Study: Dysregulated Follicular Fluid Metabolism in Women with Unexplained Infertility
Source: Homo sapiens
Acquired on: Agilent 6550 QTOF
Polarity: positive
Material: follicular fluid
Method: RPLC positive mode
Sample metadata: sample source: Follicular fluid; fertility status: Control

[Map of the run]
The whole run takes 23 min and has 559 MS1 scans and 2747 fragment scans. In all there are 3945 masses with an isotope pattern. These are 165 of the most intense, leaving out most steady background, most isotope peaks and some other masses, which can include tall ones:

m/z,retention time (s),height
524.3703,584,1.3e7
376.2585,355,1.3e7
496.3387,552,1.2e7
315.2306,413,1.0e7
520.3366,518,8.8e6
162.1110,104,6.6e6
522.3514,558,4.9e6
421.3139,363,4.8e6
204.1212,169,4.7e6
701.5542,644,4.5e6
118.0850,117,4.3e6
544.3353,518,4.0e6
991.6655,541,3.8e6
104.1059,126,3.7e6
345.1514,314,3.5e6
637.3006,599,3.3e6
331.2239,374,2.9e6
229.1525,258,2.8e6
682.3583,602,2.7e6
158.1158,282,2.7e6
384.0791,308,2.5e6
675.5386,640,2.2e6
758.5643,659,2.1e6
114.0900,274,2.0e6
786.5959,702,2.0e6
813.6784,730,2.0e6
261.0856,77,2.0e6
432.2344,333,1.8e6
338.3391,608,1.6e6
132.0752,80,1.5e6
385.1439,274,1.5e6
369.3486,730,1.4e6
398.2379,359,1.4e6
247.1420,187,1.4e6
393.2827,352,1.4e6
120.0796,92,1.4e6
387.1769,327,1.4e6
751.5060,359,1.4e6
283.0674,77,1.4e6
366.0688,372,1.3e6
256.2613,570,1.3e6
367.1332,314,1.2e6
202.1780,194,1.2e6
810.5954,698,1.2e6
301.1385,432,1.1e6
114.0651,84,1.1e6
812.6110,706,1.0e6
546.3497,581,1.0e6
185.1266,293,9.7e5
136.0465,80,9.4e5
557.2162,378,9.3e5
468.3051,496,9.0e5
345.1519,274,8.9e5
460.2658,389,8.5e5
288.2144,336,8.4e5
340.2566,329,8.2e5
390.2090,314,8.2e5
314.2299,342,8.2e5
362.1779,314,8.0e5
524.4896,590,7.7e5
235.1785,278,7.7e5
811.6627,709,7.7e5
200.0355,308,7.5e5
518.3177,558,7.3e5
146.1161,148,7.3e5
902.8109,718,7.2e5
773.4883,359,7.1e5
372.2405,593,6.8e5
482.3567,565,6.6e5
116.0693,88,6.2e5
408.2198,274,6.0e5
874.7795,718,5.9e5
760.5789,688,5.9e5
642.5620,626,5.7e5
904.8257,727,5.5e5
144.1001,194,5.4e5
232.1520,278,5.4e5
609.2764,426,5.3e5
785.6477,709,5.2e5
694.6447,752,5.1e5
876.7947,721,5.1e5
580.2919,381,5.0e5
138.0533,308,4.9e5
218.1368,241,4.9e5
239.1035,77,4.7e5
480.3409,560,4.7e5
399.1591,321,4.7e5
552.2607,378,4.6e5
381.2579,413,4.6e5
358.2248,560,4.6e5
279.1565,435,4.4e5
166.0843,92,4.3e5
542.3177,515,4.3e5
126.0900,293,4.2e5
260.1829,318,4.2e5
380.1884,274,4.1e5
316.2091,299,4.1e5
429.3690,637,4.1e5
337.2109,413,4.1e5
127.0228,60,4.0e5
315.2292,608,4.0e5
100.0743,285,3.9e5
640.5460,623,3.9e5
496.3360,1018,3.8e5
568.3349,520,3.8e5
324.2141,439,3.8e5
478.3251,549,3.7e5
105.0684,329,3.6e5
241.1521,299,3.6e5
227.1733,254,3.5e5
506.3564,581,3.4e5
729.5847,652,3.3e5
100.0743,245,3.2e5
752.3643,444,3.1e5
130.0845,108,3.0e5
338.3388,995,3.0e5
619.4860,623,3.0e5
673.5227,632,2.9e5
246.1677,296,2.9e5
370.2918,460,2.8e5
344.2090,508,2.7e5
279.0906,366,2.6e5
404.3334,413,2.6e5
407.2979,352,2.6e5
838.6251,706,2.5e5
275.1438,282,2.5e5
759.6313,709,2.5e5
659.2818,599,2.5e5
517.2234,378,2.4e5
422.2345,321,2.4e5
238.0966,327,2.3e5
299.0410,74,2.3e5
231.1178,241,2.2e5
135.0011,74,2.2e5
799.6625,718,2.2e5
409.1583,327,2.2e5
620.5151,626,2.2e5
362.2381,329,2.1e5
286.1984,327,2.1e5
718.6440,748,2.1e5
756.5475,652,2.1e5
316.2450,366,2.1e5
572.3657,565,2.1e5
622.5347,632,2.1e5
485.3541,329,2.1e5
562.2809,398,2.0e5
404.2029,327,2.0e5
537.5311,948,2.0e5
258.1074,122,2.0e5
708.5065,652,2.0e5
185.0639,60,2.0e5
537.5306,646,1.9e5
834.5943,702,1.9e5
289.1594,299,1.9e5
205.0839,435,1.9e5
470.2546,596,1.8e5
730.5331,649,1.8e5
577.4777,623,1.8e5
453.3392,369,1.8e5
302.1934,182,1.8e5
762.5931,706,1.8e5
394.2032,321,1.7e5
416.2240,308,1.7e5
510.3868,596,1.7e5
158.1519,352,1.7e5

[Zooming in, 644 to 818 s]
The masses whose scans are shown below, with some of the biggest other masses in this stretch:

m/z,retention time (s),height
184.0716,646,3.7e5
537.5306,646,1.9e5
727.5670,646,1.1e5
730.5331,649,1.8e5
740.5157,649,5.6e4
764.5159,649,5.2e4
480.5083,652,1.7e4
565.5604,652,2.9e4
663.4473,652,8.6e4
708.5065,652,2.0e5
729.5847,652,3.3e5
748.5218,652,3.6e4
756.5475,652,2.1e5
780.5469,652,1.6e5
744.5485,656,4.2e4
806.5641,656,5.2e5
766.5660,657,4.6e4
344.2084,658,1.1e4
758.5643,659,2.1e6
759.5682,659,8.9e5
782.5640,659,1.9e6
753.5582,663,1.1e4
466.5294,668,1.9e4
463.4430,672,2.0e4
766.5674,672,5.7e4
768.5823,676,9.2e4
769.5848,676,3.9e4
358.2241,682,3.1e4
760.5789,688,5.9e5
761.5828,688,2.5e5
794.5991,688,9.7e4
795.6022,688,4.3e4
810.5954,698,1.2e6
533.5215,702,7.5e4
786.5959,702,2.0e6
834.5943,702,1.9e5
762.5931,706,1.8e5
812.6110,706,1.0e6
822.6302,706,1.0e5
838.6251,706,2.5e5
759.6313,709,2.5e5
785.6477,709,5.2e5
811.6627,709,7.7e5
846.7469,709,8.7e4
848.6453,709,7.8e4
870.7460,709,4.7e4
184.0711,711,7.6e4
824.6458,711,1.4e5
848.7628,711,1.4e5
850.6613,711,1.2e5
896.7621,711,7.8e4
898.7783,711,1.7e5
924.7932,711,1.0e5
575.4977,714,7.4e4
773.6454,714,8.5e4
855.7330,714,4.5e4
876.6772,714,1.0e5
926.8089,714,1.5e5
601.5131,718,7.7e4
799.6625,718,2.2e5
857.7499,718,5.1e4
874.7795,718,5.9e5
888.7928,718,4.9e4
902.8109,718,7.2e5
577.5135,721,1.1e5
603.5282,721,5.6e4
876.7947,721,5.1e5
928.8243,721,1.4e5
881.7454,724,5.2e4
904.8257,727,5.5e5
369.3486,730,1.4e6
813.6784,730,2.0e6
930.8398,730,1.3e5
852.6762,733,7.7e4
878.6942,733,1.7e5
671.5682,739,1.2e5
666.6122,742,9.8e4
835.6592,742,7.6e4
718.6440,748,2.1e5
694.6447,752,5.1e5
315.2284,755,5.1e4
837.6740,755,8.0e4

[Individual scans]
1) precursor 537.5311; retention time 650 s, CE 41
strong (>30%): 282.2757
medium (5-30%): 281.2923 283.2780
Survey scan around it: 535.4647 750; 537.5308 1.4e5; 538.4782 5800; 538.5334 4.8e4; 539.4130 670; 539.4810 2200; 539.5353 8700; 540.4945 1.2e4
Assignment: Tentatively N-[2-(hexadecanoylamino)ethyl]hexadecanamide, CCCCCCCCCCCCCCCC(=O)NCCNC(=O)CCCCCCCCCCCCCCC or a related isomer (C34H68N2O2, [M+H]+).
Peaks:
  281.2923 C18H37N2+
  282.2757 C18H36NO+

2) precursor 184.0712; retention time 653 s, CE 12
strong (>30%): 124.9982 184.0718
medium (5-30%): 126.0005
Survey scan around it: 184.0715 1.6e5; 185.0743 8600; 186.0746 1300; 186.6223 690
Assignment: Composition C5H15NO4P+; not identified further. A better scan would help confirm this.
Peaks:
  124.9982 C2H6O4P+
  184.0718 C5H15NO4P+ (precursor)

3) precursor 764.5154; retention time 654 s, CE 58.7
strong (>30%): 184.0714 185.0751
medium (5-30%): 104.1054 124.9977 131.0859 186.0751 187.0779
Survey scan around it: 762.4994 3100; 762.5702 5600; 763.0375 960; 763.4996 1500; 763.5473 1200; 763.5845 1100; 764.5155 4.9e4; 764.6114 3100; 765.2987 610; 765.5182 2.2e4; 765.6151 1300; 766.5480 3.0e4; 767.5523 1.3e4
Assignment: Composition C43H75NO8P+; not identified further. A better scan would help confirm this.
Peaks:
  104.1054 C5H14NO+
  124.9977 C2H6O4P+
  184.0714 C5H15NO4P+

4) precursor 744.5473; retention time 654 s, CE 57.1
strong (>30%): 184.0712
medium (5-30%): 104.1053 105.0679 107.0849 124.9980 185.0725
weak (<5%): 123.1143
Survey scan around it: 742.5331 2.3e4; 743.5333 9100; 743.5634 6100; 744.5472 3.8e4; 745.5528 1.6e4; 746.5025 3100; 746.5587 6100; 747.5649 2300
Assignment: Composition C41H79NO8P+; not identified further.
Peaks:
  104.1053 C5H14NO+
  105.0679 C8H9+
  107.0849 C8H11+
  124.9980 C2H6O4P+
  184.0712 C5H15NO4P+

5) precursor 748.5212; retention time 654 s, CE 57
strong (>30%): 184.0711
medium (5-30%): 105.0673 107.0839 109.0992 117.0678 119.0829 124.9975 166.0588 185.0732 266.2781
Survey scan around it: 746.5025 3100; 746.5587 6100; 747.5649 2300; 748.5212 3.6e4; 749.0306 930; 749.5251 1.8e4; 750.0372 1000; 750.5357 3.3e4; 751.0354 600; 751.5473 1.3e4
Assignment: Best ion formula, uncertain: C43H75NO7P+. Likely class: Glycerophospholipids.
Peaks:
  107.0839 C8H11+
  109.0992 C8H13+
  117.0678 C9H9+
  124.9975 C2H6O4P+
  184.0711 C5H15NO4P+

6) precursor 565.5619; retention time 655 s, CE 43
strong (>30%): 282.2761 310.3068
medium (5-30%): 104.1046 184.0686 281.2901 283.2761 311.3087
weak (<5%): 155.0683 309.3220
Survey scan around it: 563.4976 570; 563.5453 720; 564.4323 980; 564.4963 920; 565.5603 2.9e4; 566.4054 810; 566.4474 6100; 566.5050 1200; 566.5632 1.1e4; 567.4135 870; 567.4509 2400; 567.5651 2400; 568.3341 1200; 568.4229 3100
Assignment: Likely N-[2-(hexadecanoylamino)ethyl]octadecanamide, CCCCCCCCCCCCCCCCCC(=O)NCCNC(=O)CCCCCCCCCCCCCCC or a close isomer (C36H72N2O2, [M+H]+).
Peaks:
  281.2901 C18H37N2+
  282.2761 C18H36NO+
  309.3220 C20H41N2+
  310.3068 C20H40NO+

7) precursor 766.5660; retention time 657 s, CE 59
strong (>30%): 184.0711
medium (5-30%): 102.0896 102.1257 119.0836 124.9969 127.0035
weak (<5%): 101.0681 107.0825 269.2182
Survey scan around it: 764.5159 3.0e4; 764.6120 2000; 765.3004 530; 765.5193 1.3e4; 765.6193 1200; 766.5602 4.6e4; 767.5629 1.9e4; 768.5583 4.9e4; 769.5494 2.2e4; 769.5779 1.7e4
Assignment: [M+H]+ of PC O-36:5, C44H80NO7P (rule-based lipid annotation).
Peaks:
  102.0896 C5H12NO+
  102.1257 C6H16N+
  119.0836 C9H11+
  184.0711 C5H15NO4P+

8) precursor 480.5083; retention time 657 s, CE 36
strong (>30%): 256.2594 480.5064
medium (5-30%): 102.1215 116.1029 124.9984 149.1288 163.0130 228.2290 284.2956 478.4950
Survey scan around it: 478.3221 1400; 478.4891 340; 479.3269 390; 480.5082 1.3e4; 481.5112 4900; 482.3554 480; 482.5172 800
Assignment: Ion C32H66NO+, likely [M+H]+ of C32H65NO; structure open.

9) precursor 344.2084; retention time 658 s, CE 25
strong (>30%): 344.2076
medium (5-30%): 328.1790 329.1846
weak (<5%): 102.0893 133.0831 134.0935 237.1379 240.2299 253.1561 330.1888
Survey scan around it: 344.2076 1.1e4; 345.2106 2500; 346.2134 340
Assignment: Best ion formula, uncertain: C23H26N3+.

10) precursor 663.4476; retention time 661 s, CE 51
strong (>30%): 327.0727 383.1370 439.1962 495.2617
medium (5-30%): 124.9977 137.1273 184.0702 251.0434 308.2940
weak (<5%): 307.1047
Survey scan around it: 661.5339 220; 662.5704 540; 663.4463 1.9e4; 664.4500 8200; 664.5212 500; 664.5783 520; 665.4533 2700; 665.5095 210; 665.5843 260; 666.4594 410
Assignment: Likely Tris(2,4-di-tert-butylphenyl)phosphate, CC(C)(C)c1ccc(OP(=O)(Oc2ccc(C(C)(C)C)cc2C(C)(C)C)Oc2ccc(C(C)(C)C)cc2C(C)(C)C)c(C(C)(C)C)c1 or a close isomer (C42H63O4P, [M+H]+).
Peaks:
  124.9977 C2H6O4P+
  251.0434 C12H12O4P+
  307.1047 C16H20O4P+
  327.0727 C18H16O4P+
  383.1370 C22H24O4P+
  439.1962 C26H32O4P+
  495.2617 C30H40O4P+
Structure candidates for C42H63O4P [M+H]+, most likely first:
  Tris(2,4-di-tert-butylphenyl)phosphate, CC(C)(C)c1ccc(OP(=O)(Oc2ccc(C(C)(C)C)cc2C(C)(C)C)Oc2ccc(C(C)(C)C)cc2C(C)(C)C)c(C(C)(C)C)c1 0.40
  tris(3,5-ditert-butylphenyl) phosphate, CC(C)(C)c1cc(OP(=O)(Oc2cc(C(C)(C)C)cc(C(C)(C)C)c2)Oc2cc(C(C)(C)C)cc(C(C)(C)C)c2)cc(C(C)(C)C)c1 0.03
  not listed 0.57

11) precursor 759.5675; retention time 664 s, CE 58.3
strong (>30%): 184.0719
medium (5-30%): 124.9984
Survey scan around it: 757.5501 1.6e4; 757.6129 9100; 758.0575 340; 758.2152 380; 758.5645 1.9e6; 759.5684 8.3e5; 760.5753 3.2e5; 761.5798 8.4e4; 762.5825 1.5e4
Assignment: Tentatively the lipid PC 34:2 (C42H80NO8P, [M+H]+). The selected precursor is its M+1 isotope peak.

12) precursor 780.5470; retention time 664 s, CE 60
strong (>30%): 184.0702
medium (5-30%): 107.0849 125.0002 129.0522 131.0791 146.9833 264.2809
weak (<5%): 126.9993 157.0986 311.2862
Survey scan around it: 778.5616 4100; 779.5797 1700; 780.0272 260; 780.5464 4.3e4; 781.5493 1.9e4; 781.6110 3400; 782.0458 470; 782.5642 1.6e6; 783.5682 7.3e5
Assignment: Ion C44H79NO8P+, likely [M+H]+ of C44H78NO8P; structure open.
Peaks:
  107.0849 C8H11+
  129.0522 C6H9O3+
  146.9833 C4H4O4P+
  157.0986 C12H13+
  184.0702 C5H15NO4P+

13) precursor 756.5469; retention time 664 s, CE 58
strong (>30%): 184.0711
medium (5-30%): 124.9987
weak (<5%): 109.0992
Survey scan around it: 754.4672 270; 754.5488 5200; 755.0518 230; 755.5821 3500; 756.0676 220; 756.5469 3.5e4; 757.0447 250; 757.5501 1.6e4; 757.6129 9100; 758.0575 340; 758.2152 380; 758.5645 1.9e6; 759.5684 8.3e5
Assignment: Ion C42H79NO8P+, likely [M+H]+ of C42H78NO8P; structure open. Likely class: Glycerophospholipids.
Peaks:
  109.0992 C8H13+
  124.9987 C2H6O4P+
  184.0711 C5H15NO4P+

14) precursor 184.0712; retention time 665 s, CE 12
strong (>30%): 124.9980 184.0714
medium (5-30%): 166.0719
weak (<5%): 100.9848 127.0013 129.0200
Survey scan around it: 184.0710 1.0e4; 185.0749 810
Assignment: Best ion formula, uncertain: C5H15NO4P+. Possibly formed in the source.
Peaks:
  124.9980 C2H6O4P+
  184.0714 C5H15NO4P+ (precursor)

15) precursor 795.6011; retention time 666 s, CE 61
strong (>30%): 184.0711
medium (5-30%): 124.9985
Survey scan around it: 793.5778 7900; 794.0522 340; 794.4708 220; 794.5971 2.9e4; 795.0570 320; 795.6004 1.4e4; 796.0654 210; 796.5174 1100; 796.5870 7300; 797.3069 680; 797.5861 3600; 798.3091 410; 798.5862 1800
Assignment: Probably PC O-38:5, C46H84NO7P, as [M+H]+. The selected precursor is its M+1 isotope peak.

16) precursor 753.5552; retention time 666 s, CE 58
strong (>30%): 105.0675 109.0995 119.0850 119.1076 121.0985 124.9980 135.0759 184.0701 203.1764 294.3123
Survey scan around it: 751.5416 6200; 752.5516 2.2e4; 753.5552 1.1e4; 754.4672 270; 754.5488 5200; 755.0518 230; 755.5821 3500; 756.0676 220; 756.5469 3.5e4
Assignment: Best ion formula, uncertain: C43H79NO7P+. The selected precursor is its M+1 isotope peak.

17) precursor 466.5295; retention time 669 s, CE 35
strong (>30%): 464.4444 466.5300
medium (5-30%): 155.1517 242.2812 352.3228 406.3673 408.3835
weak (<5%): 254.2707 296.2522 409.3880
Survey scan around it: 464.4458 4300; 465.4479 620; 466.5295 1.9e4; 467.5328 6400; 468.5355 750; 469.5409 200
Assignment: Best ion formula, uncertain: C32H68N+. A better scan would help confirm this.

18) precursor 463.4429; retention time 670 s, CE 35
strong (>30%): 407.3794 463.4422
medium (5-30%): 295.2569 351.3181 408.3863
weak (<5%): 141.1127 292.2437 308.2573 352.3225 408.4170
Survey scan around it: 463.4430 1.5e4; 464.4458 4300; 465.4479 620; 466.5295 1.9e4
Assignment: Best ion formula, uncertain: C27H55N6+.
Peaks:
  141.1127 C6H13N4+
  295.2569 C15H31N6+
  351.3181 C19H39N6+
  407.3794 C23H47N6+
  463.4422 C27H55N6+ (precursor)
Structure candidates for C27H54N6 [M+H]+, most likely first:
  CCCCN(CCCC)c1nc(N(CCCC)CCCC)nc(N(CCCC)CCCC)n1 0.31
  CC(C)CN(CC(C)C)c1nc(N(CC(C)C)CC(C)C)nc(N(CC(C)C)CC(C)C)n1 0.24
  not listed 0.45

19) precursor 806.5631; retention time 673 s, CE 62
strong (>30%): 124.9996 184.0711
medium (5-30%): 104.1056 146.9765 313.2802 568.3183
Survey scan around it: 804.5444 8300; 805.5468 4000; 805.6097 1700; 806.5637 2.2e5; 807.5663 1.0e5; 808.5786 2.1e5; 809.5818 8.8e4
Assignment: Ion C46H81NO8P+, likely [M+H]+ of C46H80NO8P; structure open. Likely class: Glycerophospholipids. A better scan would help confirm this.
Peaks:
  104.1056 C5H14NO+
  184.0711 C5H15NO4P+

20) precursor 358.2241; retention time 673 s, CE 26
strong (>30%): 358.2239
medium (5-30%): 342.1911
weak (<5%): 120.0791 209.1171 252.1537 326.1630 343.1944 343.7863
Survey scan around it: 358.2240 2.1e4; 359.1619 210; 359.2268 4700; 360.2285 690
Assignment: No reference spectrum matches. Candidate ion formulas, none certain: C24H28N3+ 0.55. Under C24H28N3+: assigned product ions: 342.1911 C23H24N3+, 120.0791 C8H10N+.

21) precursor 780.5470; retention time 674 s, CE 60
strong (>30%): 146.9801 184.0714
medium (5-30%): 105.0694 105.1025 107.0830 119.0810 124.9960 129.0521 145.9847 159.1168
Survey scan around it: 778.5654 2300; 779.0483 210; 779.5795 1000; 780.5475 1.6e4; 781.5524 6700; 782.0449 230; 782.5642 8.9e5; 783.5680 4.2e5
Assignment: [M+H]+ of PC 36:5, C44H78NO8P. A better scan would help confirm this.
Peaks:
  105.0694 C8H9+
  184.0714 C5H15NO4P+

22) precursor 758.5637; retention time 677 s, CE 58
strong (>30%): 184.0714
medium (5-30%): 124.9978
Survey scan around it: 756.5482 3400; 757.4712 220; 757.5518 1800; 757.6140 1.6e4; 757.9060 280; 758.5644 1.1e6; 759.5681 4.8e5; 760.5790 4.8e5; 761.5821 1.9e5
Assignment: Probably PC 34:2, C42H80NO8P, as [M+H]+.
Peaks:
  124.9978 C2H6O4P+
  184.0714 C5H15NO4P+

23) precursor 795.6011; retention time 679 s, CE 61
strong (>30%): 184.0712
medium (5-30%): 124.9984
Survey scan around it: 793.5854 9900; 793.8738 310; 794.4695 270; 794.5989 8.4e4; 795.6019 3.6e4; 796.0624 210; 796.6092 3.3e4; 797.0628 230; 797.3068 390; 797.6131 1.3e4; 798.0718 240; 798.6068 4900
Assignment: Probably PC O-38:5, C46H84NO7P, as [M+H]+. The selected precursor is its M+1 isotope peak.

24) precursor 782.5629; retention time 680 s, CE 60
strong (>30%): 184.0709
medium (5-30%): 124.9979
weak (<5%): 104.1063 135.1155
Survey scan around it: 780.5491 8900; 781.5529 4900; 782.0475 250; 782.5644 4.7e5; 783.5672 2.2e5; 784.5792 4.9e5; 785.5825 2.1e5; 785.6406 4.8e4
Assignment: Ion C44H81NO8P+, likely [M+H]+ of C44H80NO8P; structure open.
Peaks:
  104.1063 C5H14NO+
  124.9979 C2H6O4P+
  135.1155 C10H15+
  184.0709 C5H15NO4P+

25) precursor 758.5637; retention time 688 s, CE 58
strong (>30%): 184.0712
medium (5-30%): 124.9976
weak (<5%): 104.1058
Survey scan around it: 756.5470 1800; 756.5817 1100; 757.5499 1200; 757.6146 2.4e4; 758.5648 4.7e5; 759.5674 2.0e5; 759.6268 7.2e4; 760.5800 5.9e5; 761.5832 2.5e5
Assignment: Ion C42H81NO8P+, likely [M+H]+ of C42H80NO8P; structure open.
Peaks:
  104.1058 C5H14NO+
  124.9976 C2H6O4P+
  184.0712 C5H15NO4P+

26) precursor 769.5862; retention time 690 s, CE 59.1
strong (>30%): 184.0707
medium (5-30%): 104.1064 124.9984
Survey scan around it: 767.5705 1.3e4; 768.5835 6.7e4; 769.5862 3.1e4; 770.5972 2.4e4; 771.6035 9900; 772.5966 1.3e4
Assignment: Probably PC O-36:4, C44H82NO7P, as [M+H]+. The selected precursor is its M+1 isotope peak.

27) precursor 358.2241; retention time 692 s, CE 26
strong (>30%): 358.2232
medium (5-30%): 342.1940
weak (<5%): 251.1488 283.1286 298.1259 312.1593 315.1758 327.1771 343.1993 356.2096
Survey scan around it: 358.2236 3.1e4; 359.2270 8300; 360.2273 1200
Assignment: Tentatively CNc1ccc(C(=C2C=CC(=[N+](C)C)C=C2)c2ccc(N(C)C)cc2)cc1 or a related isomer (C24H28N3, [M]+).
Peaks:
  342.1940 C23H24N3+
  358.2232 C24H28N3+ (precursor)
Structure candidates for C24H28N3 [M]+, most likely first:
  CNc1ccc(C(=C2C=CC(=[N+](C)C)C=C2)c2ccc(N(C)C)cc2)cc1 0.36
  not listed 0.64

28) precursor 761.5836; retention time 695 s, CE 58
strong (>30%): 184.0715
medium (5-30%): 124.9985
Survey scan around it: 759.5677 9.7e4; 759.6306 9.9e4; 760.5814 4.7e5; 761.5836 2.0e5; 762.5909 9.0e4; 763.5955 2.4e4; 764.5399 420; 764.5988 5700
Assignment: Probably PC 34:1, C42H82NO8P, as [M+H]+. The selected precursor is its M+1 isotope peak.

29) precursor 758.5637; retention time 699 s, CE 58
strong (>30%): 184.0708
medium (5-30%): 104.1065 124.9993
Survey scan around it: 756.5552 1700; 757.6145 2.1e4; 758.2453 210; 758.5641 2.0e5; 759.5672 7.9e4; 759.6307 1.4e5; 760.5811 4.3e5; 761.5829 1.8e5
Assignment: Ion C42H81NO8P+, likely [M+H]+ of C42H80NO8P; structure open.
Peaks:
  104.1065 C5H14NO+
  124.9993 C2H6O4P+
  184.0708 C5H15NO4P+

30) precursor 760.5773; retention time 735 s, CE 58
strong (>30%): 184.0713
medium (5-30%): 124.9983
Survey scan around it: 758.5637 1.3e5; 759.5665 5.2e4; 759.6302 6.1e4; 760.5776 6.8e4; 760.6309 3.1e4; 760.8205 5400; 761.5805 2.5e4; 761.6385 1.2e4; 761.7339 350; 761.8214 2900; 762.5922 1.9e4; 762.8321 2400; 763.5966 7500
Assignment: Ion C42H83NO8P+, likely [M+H]+ of C42H82NO8P; structure open.
Peaks:
  124.9983 C2H6O4P+
  184.0713 C5H15NO4P+

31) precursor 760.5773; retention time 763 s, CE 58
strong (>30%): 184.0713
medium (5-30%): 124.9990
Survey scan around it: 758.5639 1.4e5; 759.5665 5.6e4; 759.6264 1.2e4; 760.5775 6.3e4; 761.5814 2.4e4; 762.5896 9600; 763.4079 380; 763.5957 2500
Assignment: phosphatidylcholine; PC 34:1; C42H82NO8P; [M+H]+.
Peaks:
  124.9990 C2H6O4P+
  184.0713 C5H15NO4P+

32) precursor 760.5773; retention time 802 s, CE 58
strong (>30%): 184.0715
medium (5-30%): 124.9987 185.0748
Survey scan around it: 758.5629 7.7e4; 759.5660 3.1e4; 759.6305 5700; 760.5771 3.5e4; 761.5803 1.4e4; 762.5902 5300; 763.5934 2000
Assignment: Fragments are those of a phosphatidylcholine. Mass fits PC 34:1, C42H82NO8P, as [M+H]+. Only the total of carbons and double bonds is known.
Peaks:
  124.9987 C2H6O4P+
  184.0715 C5H15NO4P+

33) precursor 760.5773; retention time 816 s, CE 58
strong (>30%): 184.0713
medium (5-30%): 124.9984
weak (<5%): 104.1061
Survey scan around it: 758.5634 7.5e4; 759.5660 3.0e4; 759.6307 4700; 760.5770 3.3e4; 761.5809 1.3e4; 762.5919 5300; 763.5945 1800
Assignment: Fragments are those of a phosphatidylcholine. Mass fits PC 34:1, C42H82NO8P, as [M+H]+. Sum composition; the individual chains are not resolved.
Peaks:
  104.1061 C5H14NO+
  124.9984 C2H6O4P+
  184.0713 C5H15NO4P+

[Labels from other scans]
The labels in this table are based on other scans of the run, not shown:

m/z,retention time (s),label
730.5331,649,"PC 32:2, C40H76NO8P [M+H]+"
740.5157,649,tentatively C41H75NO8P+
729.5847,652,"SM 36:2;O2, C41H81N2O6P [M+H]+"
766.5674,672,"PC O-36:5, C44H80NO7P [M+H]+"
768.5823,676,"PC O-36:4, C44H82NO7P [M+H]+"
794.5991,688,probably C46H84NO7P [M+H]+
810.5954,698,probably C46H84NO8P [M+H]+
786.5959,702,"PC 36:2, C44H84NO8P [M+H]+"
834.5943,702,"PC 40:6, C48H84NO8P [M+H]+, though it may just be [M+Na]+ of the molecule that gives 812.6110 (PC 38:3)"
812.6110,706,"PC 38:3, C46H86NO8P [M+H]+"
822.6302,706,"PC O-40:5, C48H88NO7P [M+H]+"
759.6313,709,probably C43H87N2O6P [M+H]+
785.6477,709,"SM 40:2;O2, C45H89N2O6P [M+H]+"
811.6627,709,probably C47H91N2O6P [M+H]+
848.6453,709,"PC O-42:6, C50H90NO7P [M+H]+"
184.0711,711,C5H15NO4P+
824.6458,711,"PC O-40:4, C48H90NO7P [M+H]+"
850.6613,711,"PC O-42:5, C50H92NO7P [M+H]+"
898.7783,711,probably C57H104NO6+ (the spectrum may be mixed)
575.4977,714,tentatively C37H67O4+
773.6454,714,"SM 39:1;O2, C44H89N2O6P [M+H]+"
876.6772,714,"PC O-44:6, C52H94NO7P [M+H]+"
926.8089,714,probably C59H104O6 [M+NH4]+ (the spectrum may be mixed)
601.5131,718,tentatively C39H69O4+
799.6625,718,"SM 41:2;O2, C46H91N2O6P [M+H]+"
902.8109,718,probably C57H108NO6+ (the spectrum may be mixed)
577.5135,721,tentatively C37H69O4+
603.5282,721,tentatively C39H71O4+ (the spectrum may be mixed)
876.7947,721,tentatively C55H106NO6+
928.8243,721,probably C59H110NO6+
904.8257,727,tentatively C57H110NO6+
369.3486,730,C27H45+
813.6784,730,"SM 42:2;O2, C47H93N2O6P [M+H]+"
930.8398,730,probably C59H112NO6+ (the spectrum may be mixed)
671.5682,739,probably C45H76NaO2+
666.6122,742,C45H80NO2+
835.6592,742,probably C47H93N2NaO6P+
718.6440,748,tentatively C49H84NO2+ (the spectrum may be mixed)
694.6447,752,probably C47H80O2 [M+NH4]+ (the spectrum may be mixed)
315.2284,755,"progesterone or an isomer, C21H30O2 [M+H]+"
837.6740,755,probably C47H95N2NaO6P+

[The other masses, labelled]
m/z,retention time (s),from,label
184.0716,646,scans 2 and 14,probably C5H15NO4P+
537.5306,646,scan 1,"tentatively N-[2-(hexadecanoylamino)ethyl]hexadecanamide or an isomer, C34H68N2O2 [M+H]+, usually a lab contaminant"
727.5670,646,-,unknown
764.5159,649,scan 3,probably C43H75NO8P+
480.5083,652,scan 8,probably C32H65NO [M+H]+
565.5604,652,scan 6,"likely N-[2-(hexadecanoylamino)ethyl]octadecanamide or an isomer, C36H72N2O2 [M+H]+, usually a lab contaminant"
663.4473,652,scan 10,"likely Tris(2,4-di-tert-butylphenyl)phosphate or an isomer, C42H63O4P [M+H]+, usually a lab contaminant"
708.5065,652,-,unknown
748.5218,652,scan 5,tentatively C43H75NO7P+
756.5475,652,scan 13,probably C42H78NO8P [M+H]+
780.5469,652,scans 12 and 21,"likely PC 36:5, C44H78NO8P [M+H]+"
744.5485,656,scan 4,C41H79NO8P+
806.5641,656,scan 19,probably C46H80NO8P [M+H]+
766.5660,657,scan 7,"PC O-36:5, C44H80NO7P [M+H]+"
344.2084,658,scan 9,tentatively C23H26N3+
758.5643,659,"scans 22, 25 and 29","likely PC 34:2, C42H80NO8P [M+H]+"
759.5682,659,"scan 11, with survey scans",probably an isotope peak of 758.5643
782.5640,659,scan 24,probably C44H80NO8P [M+H]+
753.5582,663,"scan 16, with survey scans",probably an isotope peak of 752.5523
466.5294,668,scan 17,tentatively C32H68N+
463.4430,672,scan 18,tentatively C27H55N6+
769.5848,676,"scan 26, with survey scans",probably an isotope peak of 768.5823
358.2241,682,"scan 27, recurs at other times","tentatively CNc1ccc(C(=C2C=CC(=[N+](C)C)C=C2)c2ccc(N(C)C)cc2)cc1 or an isomer, C24H28N3 [M]+, usually a lab contaminant (perhaps background, or a peak's tail)"
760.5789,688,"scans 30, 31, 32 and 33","PC 34:1, C42H82NO8P [M+H]+"
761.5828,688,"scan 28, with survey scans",probably an isotope peak of 760.5789
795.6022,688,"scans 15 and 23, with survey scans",probably an isotope peak of 794.5991
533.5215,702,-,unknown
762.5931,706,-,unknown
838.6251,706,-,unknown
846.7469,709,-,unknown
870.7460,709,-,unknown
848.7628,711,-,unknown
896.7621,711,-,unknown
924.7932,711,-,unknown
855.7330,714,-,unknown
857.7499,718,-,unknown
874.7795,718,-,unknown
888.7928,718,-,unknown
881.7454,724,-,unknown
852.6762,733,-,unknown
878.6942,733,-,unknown